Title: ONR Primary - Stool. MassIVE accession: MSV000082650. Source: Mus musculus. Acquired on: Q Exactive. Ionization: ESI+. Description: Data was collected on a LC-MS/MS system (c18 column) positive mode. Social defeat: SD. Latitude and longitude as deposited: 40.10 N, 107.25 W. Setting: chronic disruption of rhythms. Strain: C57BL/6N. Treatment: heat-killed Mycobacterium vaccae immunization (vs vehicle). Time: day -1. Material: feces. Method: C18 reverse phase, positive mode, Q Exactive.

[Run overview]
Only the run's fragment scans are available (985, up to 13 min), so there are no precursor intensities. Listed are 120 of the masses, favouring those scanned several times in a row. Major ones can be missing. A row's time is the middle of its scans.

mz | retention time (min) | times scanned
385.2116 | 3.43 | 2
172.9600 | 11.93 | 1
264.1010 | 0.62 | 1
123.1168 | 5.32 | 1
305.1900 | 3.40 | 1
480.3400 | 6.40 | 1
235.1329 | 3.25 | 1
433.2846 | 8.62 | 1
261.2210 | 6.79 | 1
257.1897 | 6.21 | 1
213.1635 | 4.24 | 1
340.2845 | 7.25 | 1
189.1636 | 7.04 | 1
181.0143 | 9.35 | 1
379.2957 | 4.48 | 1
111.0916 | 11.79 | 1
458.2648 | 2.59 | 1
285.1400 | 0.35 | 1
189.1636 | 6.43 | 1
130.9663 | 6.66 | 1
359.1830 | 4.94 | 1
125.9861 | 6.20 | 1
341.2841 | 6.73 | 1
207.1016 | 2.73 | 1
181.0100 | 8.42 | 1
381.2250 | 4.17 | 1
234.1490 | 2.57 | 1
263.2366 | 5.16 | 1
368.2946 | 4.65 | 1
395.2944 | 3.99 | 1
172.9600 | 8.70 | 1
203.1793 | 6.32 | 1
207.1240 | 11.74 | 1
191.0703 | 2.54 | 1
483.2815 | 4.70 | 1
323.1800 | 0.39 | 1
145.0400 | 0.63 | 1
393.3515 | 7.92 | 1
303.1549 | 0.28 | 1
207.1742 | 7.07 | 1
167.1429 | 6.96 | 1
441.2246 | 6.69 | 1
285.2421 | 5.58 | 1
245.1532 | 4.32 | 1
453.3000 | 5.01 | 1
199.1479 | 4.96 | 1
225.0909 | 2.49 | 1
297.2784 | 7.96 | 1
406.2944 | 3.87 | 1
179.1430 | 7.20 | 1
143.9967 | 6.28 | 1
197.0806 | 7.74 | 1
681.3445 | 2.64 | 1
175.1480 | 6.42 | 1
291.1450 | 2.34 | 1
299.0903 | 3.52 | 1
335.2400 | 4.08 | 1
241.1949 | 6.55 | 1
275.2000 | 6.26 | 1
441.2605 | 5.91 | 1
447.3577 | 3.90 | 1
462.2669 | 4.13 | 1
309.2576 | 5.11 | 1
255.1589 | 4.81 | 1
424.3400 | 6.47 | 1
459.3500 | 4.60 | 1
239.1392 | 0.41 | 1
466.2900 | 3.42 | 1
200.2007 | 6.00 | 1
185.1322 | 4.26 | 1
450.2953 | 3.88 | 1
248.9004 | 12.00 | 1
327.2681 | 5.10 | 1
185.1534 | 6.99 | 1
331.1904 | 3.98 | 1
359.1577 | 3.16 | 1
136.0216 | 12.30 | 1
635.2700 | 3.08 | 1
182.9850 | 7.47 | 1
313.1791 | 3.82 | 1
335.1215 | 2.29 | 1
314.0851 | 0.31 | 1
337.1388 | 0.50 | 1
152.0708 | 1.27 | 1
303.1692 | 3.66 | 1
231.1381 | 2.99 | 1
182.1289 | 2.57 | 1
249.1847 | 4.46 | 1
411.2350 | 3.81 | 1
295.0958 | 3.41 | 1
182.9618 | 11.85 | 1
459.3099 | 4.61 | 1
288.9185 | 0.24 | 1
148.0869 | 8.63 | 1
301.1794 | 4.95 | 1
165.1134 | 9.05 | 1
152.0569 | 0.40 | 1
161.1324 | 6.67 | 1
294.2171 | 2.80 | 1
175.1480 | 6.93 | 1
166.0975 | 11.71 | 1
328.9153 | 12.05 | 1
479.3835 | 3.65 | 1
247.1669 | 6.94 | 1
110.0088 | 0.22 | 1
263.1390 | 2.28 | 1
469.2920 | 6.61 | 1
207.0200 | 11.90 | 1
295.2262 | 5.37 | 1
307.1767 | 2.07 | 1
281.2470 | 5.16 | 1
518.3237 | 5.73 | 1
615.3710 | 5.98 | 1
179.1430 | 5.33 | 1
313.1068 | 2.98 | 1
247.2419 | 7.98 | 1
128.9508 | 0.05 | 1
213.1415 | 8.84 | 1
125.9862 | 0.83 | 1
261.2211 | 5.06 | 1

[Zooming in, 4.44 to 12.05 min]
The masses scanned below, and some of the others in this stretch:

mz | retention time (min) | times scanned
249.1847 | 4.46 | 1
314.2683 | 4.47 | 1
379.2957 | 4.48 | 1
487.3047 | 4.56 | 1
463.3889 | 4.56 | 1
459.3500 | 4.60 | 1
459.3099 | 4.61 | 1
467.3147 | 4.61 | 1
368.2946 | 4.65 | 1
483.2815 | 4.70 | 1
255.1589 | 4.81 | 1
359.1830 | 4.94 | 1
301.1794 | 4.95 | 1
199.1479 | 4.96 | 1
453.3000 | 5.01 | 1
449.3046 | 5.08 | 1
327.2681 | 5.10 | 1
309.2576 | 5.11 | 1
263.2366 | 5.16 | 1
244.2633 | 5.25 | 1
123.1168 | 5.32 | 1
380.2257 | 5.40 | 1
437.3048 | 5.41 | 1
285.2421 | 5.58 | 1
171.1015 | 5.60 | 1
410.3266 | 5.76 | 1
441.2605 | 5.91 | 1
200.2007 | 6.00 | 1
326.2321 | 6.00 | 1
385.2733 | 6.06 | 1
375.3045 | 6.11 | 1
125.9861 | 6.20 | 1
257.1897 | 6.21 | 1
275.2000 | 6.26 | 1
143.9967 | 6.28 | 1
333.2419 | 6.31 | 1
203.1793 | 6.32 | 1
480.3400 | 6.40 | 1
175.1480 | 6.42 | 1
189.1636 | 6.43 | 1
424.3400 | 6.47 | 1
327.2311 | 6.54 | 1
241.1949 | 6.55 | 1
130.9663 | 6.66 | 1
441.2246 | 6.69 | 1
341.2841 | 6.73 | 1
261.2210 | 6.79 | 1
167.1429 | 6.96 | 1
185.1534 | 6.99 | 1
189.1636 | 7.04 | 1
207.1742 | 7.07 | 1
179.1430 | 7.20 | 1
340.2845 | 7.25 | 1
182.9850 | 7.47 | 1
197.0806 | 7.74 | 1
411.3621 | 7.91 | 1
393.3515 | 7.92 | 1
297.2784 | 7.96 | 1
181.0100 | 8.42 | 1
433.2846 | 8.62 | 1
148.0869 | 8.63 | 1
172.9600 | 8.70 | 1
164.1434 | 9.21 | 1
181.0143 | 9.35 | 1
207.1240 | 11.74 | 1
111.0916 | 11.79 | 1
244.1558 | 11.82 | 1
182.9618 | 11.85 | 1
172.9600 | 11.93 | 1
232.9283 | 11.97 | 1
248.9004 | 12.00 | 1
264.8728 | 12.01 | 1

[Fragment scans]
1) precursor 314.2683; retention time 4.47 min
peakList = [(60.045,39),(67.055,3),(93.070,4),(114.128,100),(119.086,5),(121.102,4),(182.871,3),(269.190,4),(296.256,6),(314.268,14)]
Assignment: Composition C18H36NO3+; not identified further. (p = 0.97).
Annotated peaks:
314.268 = precursor
121.102 = C9H13+
119.086 = C9H11+
114.128 = C7H16N+
93.070 = C7H9+
60.045 = C2H6NO+

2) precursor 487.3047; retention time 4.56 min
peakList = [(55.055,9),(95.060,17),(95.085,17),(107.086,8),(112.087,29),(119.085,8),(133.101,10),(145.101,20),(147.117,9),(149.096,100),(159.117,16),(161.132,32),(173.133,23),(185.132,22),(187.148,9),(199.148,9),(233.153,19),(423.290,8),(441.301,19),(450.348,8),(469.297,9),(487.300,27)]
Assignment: Composition C29H43O6+; not identified further. (p = 1.00).
Annotated peaks:
487.300 = precursor
469.297 = C29H41O5+ (loss of H2O)
441.301 = C28H41O4+ (loss of CH2O2)
423.290 = C28H39O3+ (loss of CH2O2 + H2O)
233.153 = C15H21O2+
199.148 = C15H19+
187.148 = C14H19+
185.132 = C14H17+
173.133 = C13H17+
161.132 = C12H17+
159.117 = C12H15+
149.096 = C10H13O+
147.117 = C11H15+
145.101 = C11H13+
133.101 = C10H13+
119.085 = C9H11+
107.086 = C8H11+
95.085 = C7H11+
55.055 = C4H7+

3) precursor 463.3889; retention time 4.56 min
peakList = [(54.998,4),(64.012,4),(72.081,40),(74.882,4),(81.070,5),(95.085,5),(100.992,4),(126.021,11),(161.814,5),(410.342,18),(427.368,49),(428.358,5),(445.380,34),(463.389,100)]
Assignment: Likely formula C28H50N2O3 ([M+H]+, ion C28H51N2O3+). (p = 0.96). Class: Steroids and steroid derivatives.
Annotated peaks:
463.389 = precursor
445.380 = C28H49N2O2+ (loss of H2O)
427.368 = C28H47N2O+ (loss of 2 H2O)
410.342 = C28H44NO+ (loss of 2 H2O + NH3)
95.085 = C7H11+
81.070 = C6H9+
72.081 = C4H10N+

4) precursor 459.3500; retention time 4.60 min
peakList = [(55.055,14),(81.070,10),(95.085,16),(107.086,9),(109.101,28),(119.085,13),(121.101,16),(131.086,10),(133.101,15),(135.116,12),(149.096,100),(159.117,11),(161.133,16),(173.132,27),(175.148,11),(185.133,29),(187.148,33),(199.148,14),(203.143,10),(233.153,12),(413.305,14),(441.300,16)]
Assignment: Small ions: 173.132 C13H17+, 161.133 C12H17+, 159.117 C12H15+, 149.096 C10H13O+, 135.116 C10H15+, 133.101 C10H13+, 131.086 C10H11+, 121.101 C9H13+, 119.085 C9H11+, 109.101 C8H13+, 107.086 C8H11+, 95.085 C7H11+, 81.070 C6H9+, 55.055 C4H7+. Ranked ion formulas (unconfirmed): C26H51O4S+ 0.37. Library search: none.

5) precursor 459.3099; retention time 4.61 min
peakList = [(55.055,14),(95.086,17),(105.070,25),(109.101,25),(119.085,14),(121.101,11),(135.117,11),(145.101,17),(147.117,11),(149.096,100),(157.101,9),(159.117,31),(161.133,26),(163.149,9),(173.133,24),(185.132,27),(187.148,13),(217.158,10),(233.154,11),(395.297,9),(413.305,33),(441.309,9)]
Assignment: Composition C28H43O5+; not identified further. (p = 1.00).
Annotated peaks:
413.305 = C27H41O3+ (loss of CH2O2)
233.154 = C15H21O2+
217.158 = C15H21O+
187.148 = C14H19+
185.132 = C14H17+
173.133 = C13H17+
163.149 = C12H19+
161.133 = C12H17+
159.117 = C12H15+
157.101 = C12H13+
149.096 = C10H13O+
147.117 = C11H15+
145.101 = C11H13+
135.117 = C10H15+
121.101 = C9H13+
119.085 = C9H11+
109.101 = C8H13+
105.070 = C8H9+
95.086 = C7H11+
55.055 = C4H7+

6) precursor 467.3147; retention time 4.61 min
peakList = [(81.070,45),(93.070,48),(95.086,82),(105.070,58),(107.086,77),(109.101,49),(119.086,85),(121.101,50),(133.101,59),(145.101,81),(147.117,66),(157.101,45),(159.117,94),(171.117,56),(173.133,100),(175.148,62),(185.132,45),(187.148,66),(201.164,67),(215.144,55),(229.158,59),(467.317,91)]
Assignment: Level 3: related to the [M+H-H2O]+ ion of Asiatic Acid, CC1CCC2(C(=O)O)CCC3(C)C(=CCC4C5(C)CC(O)C(O)C(C)(CO)C5CCC43C)C2C1C, with -H4 (-4.0313 Da). (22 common, 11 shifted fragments) That gives C30H43O4+. The formula is firmer than the structure.
Annotated peaks:
467.317 = precursor
215.144 = C15H19O+
201.164 = C15H21+
187.148 = C14H19+
185.132 = C14H17+
175.148 = C13H19+
173.133 = C13H17+
171.117 = C13H15+
159.117 = C12H15+
157.101 = C12H13+
147.117 = C11H15+
145.101 = C11H13+
133.101 = C10H13+
121.101 = C9H13+
119.086 = C9H11+
109.101 = C8H13+
107.086 = C8H11+
105.070 = C8H9+
95.086 = C7H11+
93.070 = C7H9+
81.070 = C6H9+

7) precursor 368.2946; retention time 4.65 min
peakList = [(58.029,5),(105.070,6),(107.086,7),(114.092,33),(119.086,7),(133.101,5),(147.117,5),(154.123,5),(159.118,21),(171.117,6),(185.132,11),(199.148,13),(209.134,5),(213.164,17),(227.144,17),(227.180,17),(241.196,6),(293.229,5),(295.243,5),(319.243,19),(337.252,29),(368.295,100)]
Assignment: Tentative composition C25H38NO+. (p = 0.69).
Annotated peaks:
368.295 = precursor
337.252 = C24H33O+ (loss of CH5N)
319.243 = C24H31+
295.243 = C22H31+ (loss of C3H7NO)
241.196 = C18H25+
227.180 = C17H23+
227.144 = C16H19O+
213.164 = C16H21+
199.148 = C15H19+
185.132 = C14H17+
171.117 = C13H15+
159.118 = C12H15+
154.123 = C9H16NO+
147.117 = C11H15+
133.101 = C10H13+
119.086 = C9H11+
114.092 = C6H12NO+
107.086 = C8H11+
105.070 = C8H9+
58.029 = C2H4NO+

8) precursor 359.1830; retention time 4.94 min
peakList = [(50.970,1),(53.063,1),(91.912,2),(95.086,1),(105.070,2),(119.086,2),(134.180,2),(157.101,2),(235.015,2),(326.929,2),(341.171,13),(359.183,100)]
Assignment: Composition C19H28NaO5+; not identified further. (p = 0.93).
Annotated peaks:
359.183 = precursor
341.171 = C19H26NaO4+ (loss of H2O)
157.101 = C12H13+
119.086 = C9H11+
105.070 = C8H9+
95.086 = C7H11+

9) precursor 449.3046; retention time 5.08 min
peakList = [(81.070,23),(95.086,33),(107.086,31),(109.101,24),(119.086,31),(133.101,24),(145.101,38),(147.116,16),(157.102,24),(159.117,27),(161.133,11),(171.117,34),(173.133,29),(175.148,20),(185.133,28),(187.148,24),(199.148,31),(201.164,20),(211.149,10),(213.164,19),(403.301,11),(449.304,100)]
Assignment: Composition C30H41O3+; not identified further. (p = 1.00).
Annotated peaks:
449.304 = precursor
403.301 = C29H39O+ (loss of CH2O2)
213.164 = C16H21+
211.149 = C16H19+
201.164 = C15H21+
199.148 = C15H19+
187.148 = C14H19+
185.133 = C14H17+
175.148 = C13H19+
173.133 = C13H17+
171.117 = C13H15+
161.133 = C12H17+
159.117 = C12H15+
157.102 = C12H13+
147.116 = C11H15+
145.101 = C11H13+
133.101 = C10H13+
119.086 = C9H11+
109.101 = C8H13+
107.086 = C8H11+
95.086 = C7H11+
81.070 = C6H9+

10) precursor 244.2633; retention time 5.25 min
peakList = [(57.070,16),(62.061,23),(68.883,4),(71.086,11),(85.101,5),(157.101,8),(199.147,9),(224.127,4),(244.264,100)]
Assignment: Likely formula C15H33NO ([M+H]+, ion C15H34NO+). (p = 0.95).
Ranked candidates for C15H33NO [M+H]+:
2-(tridecan-2-ylamino)ethanol, CCCCCCCCCCCC(C)NCCO (0.15)
not listed (0.85)
Annotated peaks:
244.264 = precursor
85.101 = C6H13+
71.086 = C5H11+
62.061 = C2H8NO+
57.070 = C4H9+

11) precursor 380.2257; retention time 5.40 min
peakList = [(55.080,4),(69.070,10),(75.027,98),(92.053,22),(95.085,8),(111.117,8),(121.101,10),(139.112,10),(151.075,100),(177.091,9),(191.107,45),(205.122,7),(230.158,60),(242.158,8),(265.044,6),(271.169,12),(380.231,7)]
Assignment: Likely formula C21H33NO3S ([M+H]+, ion C21H34NO3S+). (p = 0.98).
Ranked candidates for C21H33NO3S [M+H]+:
CSCCNC(=O)C(C)CCCC1(C)CCc2cc(O)c(C)c(C)c2O1 (in silico) (0.21)
not listed (0.79)
Annotated peaks:
271.169 = C18H23O2+
242.158 = C13H24NOS+
230.158 = C12H24NOS+
205.122 = C13H17O2+
191.107 = C12H15O2+
177.091 = C11H13O2+
151.075 = C9H11O2+
139.112 = C9H15O+
121.101 = C9H13+
111.117 = C8H15+
95.085 = C7H11+
92.053 = C3H10NS+
75.027 = C3H7S+
69.070 = C5H9+

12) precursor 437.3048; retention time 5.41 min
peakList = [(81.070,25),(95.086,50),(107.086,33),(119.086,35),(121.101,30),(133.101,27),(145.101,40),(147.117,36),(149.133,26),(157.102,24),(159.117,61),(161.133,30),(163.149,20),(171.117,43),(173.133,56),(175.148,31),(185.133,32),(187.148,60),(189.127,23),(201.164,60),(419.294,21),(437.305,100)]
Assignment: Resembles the [M+H-H2O]+ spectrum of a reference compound (C=C(C)C1CCC2(C(=O)O)CCC3(C)C(CCC4C5(C)CCC(=O)C(C)(C)C5C(O)CC43C)C12, m/z 453.3363); the precursor differs by -CH4. (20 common, 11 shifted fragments) That gives C29H41O3+. Treat the relationship as a lead only.
Annotated peaks:
437.305 = precursor
201.164 = C15H21+
189.127 = C13H17O+
187.148 = C14H19+
185.133 = C14H17+
175.148 = C13H19+
173.133 = C13H17+
171.117 = C13H15+
163.149 = C12H19+
161.133 = C12H17+
159.117 = C12H15+
157.102 = C12H13+
149.133 = C11H17+
147.117 = C11H15+
145.101 = C11H13+
133.101 = C10H13+
121.101 = C9H13+
119.086 = C9H11+
107.086 = C8H11+
81.070 = C6H9+

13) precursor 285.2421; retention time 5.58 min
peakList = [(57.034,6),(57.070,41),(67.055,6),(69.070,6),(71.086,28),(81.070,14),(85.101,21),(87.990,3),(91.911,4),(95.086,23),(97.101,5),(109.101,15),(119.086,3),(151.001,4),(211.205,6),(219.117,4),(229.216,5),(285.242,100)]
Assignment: Composition C17H33O3+; not identified further. (p = 1.00). Class: Glycerolipids.
Annotated peaks:
285.242 = precursor
229.216 = C14H29O2+ (loss of C3H4O)
211.205 = C14H27O+ (loss of C3H6O2)
119.086 = C9H11+
109.101 = C8H13+
97.101 = C7H13+
95.086 = C7H11+
85.101 = C6H13+
81.070 = C6H9+
71.086 = C5H11+
69.070 = C5H9+
67.055 = C5H7+
57.070 = C4H9+
57.034 = C3H5O+

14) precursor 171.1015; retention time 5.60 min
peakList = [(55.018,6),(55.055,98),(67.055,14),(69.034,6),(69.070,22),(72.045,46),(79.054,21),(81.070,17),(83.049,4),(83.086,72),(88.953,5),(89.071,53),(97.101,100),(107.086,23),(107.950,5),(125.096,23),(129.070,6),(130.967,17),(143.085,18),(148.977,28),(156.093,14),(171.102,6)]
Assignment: Composition C9H15O3+; not identified further. (p = 1.00). Class: Lactones.
Annotated peaks:
171.102 = precursor
125.096 = C8H13O+ (loss of CH2O2)
107.086 = C8H11+ (loss of CH2O2 + H2O)
97.101 = C7H13+ (loss of C2H2O3)
83.086 = C6H11+ (loss of C3H4O3)
83.049 = C5H7O+ (loss of C4H8O2)
81.070 = C6H9+ (loss of C3H6O3)
79.054 = C6H7+ (loss of C3H8O3)
69.070 = C5H9+
69.034 = C4H5O+
67.055 = C5H7+
55.055 = C4H7+
55.018 = C3H3O+

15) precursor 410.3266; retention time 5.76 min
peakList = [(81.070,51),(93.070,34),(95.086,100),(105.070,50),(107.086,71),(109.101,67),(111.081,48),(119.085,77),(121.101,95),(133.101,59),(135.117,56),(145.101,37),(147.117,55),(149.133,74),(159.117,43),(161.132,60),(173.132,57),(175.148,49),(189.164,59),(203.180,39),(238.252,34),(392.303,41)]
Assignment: Composition C24H44NO4+; not identified further. (p = 0.92).
Annotated peaks:
238.252 = C16H32N+
203.180 = C15H23+
189.164 = C14H21+
175.148 = C13H19+
173.132 = C13H17+
161.132 = C12H17+
159.117 = C12H15+
149.133 = C11H17+
147.117 = C11H15+
145.101 = C11H13+
135.117 = C10H15+
133.101 = C10H13+
121.101 = C9H13+
119.085 = C9H11+
111.081 = C7H11O+
109.101 = C8H13+
107.086 = C8H11+
105.070 = C8H9+
95.086 = C7H11+
93.070 = C7H9+
81.070 = C6H9+

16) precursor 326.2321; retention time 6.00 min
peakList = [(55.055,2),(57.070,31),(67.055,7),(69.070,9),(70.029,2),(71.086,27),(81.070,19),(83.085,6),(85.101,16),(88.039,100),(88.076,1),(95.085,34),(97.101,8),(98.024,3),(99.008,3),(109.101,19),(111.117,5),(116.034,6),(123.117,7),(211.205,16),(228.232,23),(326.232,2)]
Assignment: Composition C18H32NO4+; not identified further. (p = 1.00). Class: Carboxylic acids and derivatives.
Annotated peaks:
326.232 = precursor
228.232 = C14H30NO+ (loss of C4H2O3)
211.205 = C14H27O+
123.117 = C9H15+
116.034 = C4H6NO3+
111.117 = C8H15+
109.101 = C8H13+
97.101 = C7H13+
95.085 = C7H11+
88.039 = C3H6NO2+
85.101 = C6H13+
83.085 = C6H11+
81.070 = C6H9+
71.086 = C5H11+
69.070 = C5H9+
67.055 = C5H7+
57.070 = C4H9+

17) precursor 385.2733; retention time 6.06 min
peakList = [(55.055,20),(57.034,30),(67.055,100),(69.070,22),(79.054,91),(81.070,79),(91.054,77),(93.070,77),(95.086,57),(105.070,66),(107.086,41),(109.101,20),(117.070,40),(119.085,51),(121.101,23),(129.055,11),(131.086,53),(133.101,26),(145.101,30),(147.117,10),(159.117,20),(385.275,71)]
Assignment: Composition C25H37O3+; not identified further. (p = 0.99).
Annotated peaks:
385.275 = precursor
159.117 = C12H15+
147.117 = C11H15+
145.101 = C11H13+
133.101 = C10H13+
131.086 = C10H11+
129.055 = C6H9O3+
121.101 = C9H13+
119.085 = C9H11+
117.070 = C9H9+
109.101 = C8H13+
107.086 = C8H11+
105.070 = C8H9+
95.086 = C7H11+
93.070 = C7H9+
91.054 = C7H7+
81.070 = C6H9+
79.054 = C6H7+
69.070 = C5H9+
67.055 = C5H7+
57.034 = C3H5O+
55.055 = C4H7+

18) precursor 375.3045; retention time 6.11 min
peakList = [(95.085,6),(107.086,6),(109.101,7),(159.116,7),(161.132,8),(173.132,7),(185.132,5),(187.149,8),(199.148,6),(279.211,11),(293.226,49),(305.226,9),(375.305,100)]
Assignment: Composition C28H39+; not identified further. (p = 0.97).
Annotated peaks:
375.305 = precursor
305.226 = C23H29+ (loss of C5H10)
293.226 = C22H29+ (loss of C6H10)
279.211 = C21H27+ (loss of C7H12)
199.148 = C15H19+
187.149 = C14H19+
185.132 = C14H17+
173.132 = C13H17+
161.132 = C12H17+
159.116 = C12H15+
109.101 = C8H13+
107.086 = C8H11+
95.085 = C7H11+

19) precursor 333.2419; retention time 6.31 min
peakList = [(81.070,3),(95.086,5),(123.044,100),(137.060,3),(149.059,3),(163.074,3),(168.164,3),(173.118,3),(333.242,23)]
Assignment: Composition C21H33O3+; not identified further. (p = 0.99).
Annotated peaks:
333.242 = precursor
123.044 = C7H7O2+
95.086 = C7H11+

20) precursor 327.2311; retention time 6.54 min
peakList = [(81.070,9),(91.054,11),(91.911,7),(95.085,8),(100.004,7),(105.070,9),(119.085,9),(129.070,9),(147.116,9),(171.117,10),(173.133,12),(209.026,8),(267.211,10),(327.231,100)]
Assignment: Tentatively Metenolone acetate, CC(=O)OC1CCC2C3CCC4CC(=O)C=C(C)C4(C)C3CCC12C (C22H32O3, [M+H-H2O]+). (p = 0.63). Class: Steroids and steroid derivatives.
Ranked candidates:
Metenolone acetate, CC(=O)OC1CCC2C3CCC4CC(=O)C=C(C)C4(C)C3CCC12C as [M+H-H2O]+ (0.63)
C#CC1(OC(C)=O)CCC2C3CCC4=CCCCC4C3CCC21C as [M+H]+ (0.04)
not listed (0.33)
Annotated peaks:
327.231 = precursor
267.211 = C20H27+ (loss of C2H4O2)
173.133 = C13H17+
171.117 = C13H15+
147.116 = C11H15+
129.070 = C10H9+
119.085 = C9H11+
105.070 = C8H9+
95.085 = C7H11+
91.054 = C7H7+
81.070 = C6H9+

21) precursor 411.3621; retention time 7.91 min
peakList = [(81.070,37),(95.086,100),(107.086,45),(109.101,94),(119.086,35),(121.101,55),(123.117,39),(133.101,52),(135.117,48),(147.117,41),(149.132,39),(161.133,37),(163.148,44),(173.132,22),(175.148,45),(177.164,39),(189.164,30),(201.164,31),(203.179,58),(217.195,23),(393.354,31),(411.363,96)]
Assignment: Level 3: related to the [M+H-H2O]+ ion of Beta-Boswellic acid, CC1CCC2(C)CCC3(C)C(=CCC4C5(C)CCC(O)C(C)(C(=O)O)C5CCC43C)C2C1C, with -CO (-27.9949 Da). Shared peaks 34, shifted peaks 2. Ion formula C29H47O+. Treat the relationship as a lead only.
Annotated peaks:
411.363 = precursor
217.195 = C16H25+
203.179 = C15H23+
201.164 = C15H21+
189.164 = C14H21+
177.164 = C13H21+
175.148 = C13H19+
173.132 = C13H17+
163.148 = C12H19+
161.133 = C12H17+
149.132 = C11H17+
147.117 = C11H15+
135.117 = C10H15+
133.101 = C10H13+
123.117 = C9H15+
121.101 = C9H13+
119.086 = C9H11+
109.101 = C8H13+
107.086 = C8H11+
95.086 = C7H11+
81.070 = C6H9+

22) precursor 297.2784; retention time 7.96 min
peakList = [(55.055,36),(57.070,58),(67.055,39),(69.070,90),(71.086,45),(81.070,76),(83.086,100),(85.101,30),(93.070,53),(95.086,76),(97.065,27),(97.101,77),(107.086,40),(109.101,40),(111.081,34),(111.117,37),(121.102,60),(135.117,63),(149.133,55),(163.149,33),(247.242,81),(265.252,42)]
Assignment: Tentatively the lipid FA 18:1 methyl ester (C19H36O2, [M+H]+). (p = 0.65).
Annotated peaks:
265.252 = C18H33O+ (loss of CH4O)
247.242 = C18H31+
163.149 = C12H19+
149.133 = C11H17+
135.117 = C10H15+
121.102 = C9H13+
111.117 = C8H15+
111.081 = C7H11O+
109.101 = C8H13+
107.086 = C8H11+
97.101 = C7H13+
97.065 = C6H9O+
95.086 = C7H11+
93.070 = C7H9+
85.101 = C6H13+
83.086 = C6H11+
81.070 = C6H9+
71.086 = C5H11+
69.070 = C5H9+
67.055 = C5H7+
57.070 = C4H9+
55.055 = C4H7+

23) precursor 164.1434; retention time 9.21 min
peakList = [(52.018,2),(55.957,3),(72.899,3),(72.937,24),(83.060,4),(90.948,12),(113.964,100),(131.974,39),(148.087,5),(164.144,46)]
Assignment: Likely inorganic or metal-containing ion. (p = 0.80)

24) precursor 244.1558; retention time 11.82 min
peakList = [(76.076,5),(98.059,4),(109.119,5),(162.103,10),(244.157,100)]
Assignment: Tentative composition C13H18N5+. This ion alone may not settle the call. (p = 0.77).
Annotated peaks:
244.157 = precursor
162.103 = C9H12N3+ (loss of C4H6N2)

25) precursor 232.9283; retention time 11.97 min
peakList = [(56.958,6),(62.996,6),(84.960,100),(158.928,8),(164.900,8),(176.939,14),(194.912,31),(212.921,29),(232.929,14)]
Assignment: Likely inorganic or metal-containing ion. (p = 0.80)

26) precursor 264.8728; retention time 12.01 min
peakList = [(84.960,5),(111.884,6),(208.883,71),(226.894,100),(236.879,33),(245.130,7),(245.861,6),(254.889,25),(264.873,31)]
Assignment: Likely inorganic or metal-containing ion. (p = 0.80)

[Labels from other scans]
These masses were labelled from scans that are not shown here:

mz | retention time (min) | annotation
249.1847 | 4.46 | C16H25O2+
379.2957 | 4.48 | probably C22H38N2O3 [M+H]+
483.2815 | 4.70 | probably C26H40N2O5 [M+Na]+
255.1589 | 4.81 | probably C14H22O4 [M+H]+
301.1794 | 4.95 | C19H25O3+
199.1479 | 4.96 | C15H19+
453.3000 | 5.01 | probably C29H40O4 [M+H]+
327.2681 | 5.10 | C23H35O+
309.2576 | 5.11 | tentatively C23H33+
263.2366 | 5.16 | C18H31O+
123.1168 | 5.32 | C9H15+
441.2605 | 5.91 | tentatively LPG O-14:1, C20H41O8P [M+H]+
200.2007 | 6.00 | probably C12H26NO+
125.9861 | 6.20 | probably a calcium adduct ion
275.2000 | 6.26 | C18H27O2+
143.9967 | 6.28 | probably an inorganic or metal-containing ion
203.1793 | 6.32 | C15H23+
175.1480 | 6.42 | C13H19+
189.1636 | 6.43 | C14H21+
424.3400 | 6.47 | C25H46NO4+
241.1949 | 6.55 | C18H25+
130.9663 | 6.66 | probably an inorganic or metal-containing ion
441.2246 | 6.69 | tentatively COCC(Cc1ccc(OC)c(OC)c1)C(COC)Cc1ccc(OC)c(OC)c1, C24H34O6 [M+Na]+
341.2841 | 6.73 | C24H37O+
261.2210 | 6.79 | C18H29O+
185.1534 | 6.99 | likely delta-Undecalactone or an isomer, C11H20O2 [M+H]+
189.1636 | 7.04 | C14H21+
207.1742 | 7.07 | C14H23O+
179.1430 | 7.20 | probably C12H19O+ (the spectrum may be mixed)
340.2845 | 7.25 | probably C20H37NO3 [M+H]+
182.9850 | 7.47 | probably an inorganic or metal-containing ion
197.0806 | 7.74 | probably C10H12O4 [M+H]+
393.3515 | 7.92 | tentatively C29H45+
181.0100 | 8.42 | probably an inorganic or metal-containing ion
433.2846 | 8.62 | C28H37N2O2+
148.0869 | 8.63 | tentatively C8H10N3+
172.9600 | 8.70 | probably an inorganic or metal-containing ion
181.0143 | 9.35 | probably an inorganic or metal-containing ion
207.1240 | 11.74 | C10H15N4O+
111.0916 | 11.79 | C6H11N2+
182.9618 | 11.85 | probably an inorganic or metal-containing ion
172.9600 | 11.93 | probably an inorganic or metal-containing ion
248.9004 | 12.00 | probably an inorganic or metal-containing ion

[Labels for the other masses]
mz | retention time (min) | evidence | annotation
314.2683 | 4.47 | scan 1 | C18H36NO3+
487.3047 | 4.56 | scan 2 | C29H43O6+
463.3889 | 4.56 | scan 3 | probably C28H50N2O3 [M+H]+
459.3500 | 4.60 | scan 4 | not assigned
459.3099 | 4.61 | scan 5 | C28H43O5+
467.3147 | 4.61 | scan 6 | C30H43O4+
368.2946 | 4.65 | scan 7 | tentatively C25H38NO+
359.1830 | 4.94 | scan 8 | C19H28NaO5+
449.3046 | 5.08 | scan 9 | C30H41O3+
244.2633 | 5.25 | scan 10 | probably C15H33NO [M+H]+
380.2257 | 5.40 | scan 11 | probably C21H33NO3S [M+H]+
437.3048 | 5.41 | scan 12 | C29H41O3+
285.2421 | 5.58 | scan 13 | C17H33O3+
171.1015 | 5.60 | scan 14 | C9H15O3+
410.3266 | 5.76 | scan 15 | C24H44NO4+
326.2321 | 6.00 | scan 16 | C18H32NO4+
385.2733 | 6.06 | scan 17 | C25H37O3+
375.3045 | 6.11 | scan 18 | C28H39+
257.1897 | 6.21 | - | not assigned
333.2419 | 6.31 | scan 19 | C21H33O3+
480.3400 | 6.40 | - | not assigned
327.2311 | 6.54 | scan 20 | tentatively Metenolone acetate, C22H32O3 [M+H-H2O]+
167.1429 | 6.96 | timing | probably [M+H-H2O]+ of the molecule that gives 185.1534 (likely delta-Undecalactone or an isomer)
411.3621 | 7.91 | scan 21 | C29H47O+
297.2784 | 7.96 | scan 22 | tentatively FA 18:1 methyl ester, C19H36O2 [M+H]+
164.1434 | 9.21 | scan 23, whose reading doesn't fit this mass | not assigned
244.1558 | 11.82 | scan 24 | tentatively C13H18N5+
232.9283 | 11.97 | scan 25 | probably an inorganic or metal-containing ion
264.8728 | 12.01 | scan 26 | probably an inorganic or metal-containing ion

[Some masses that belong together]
- At 6.99 min, 2 masses probably come from one molecule, likely delta-Undecalactone or an isomer (C11H20O2): 185.1534 [M+H]+ and 167.1429 [M+H-H2O]+.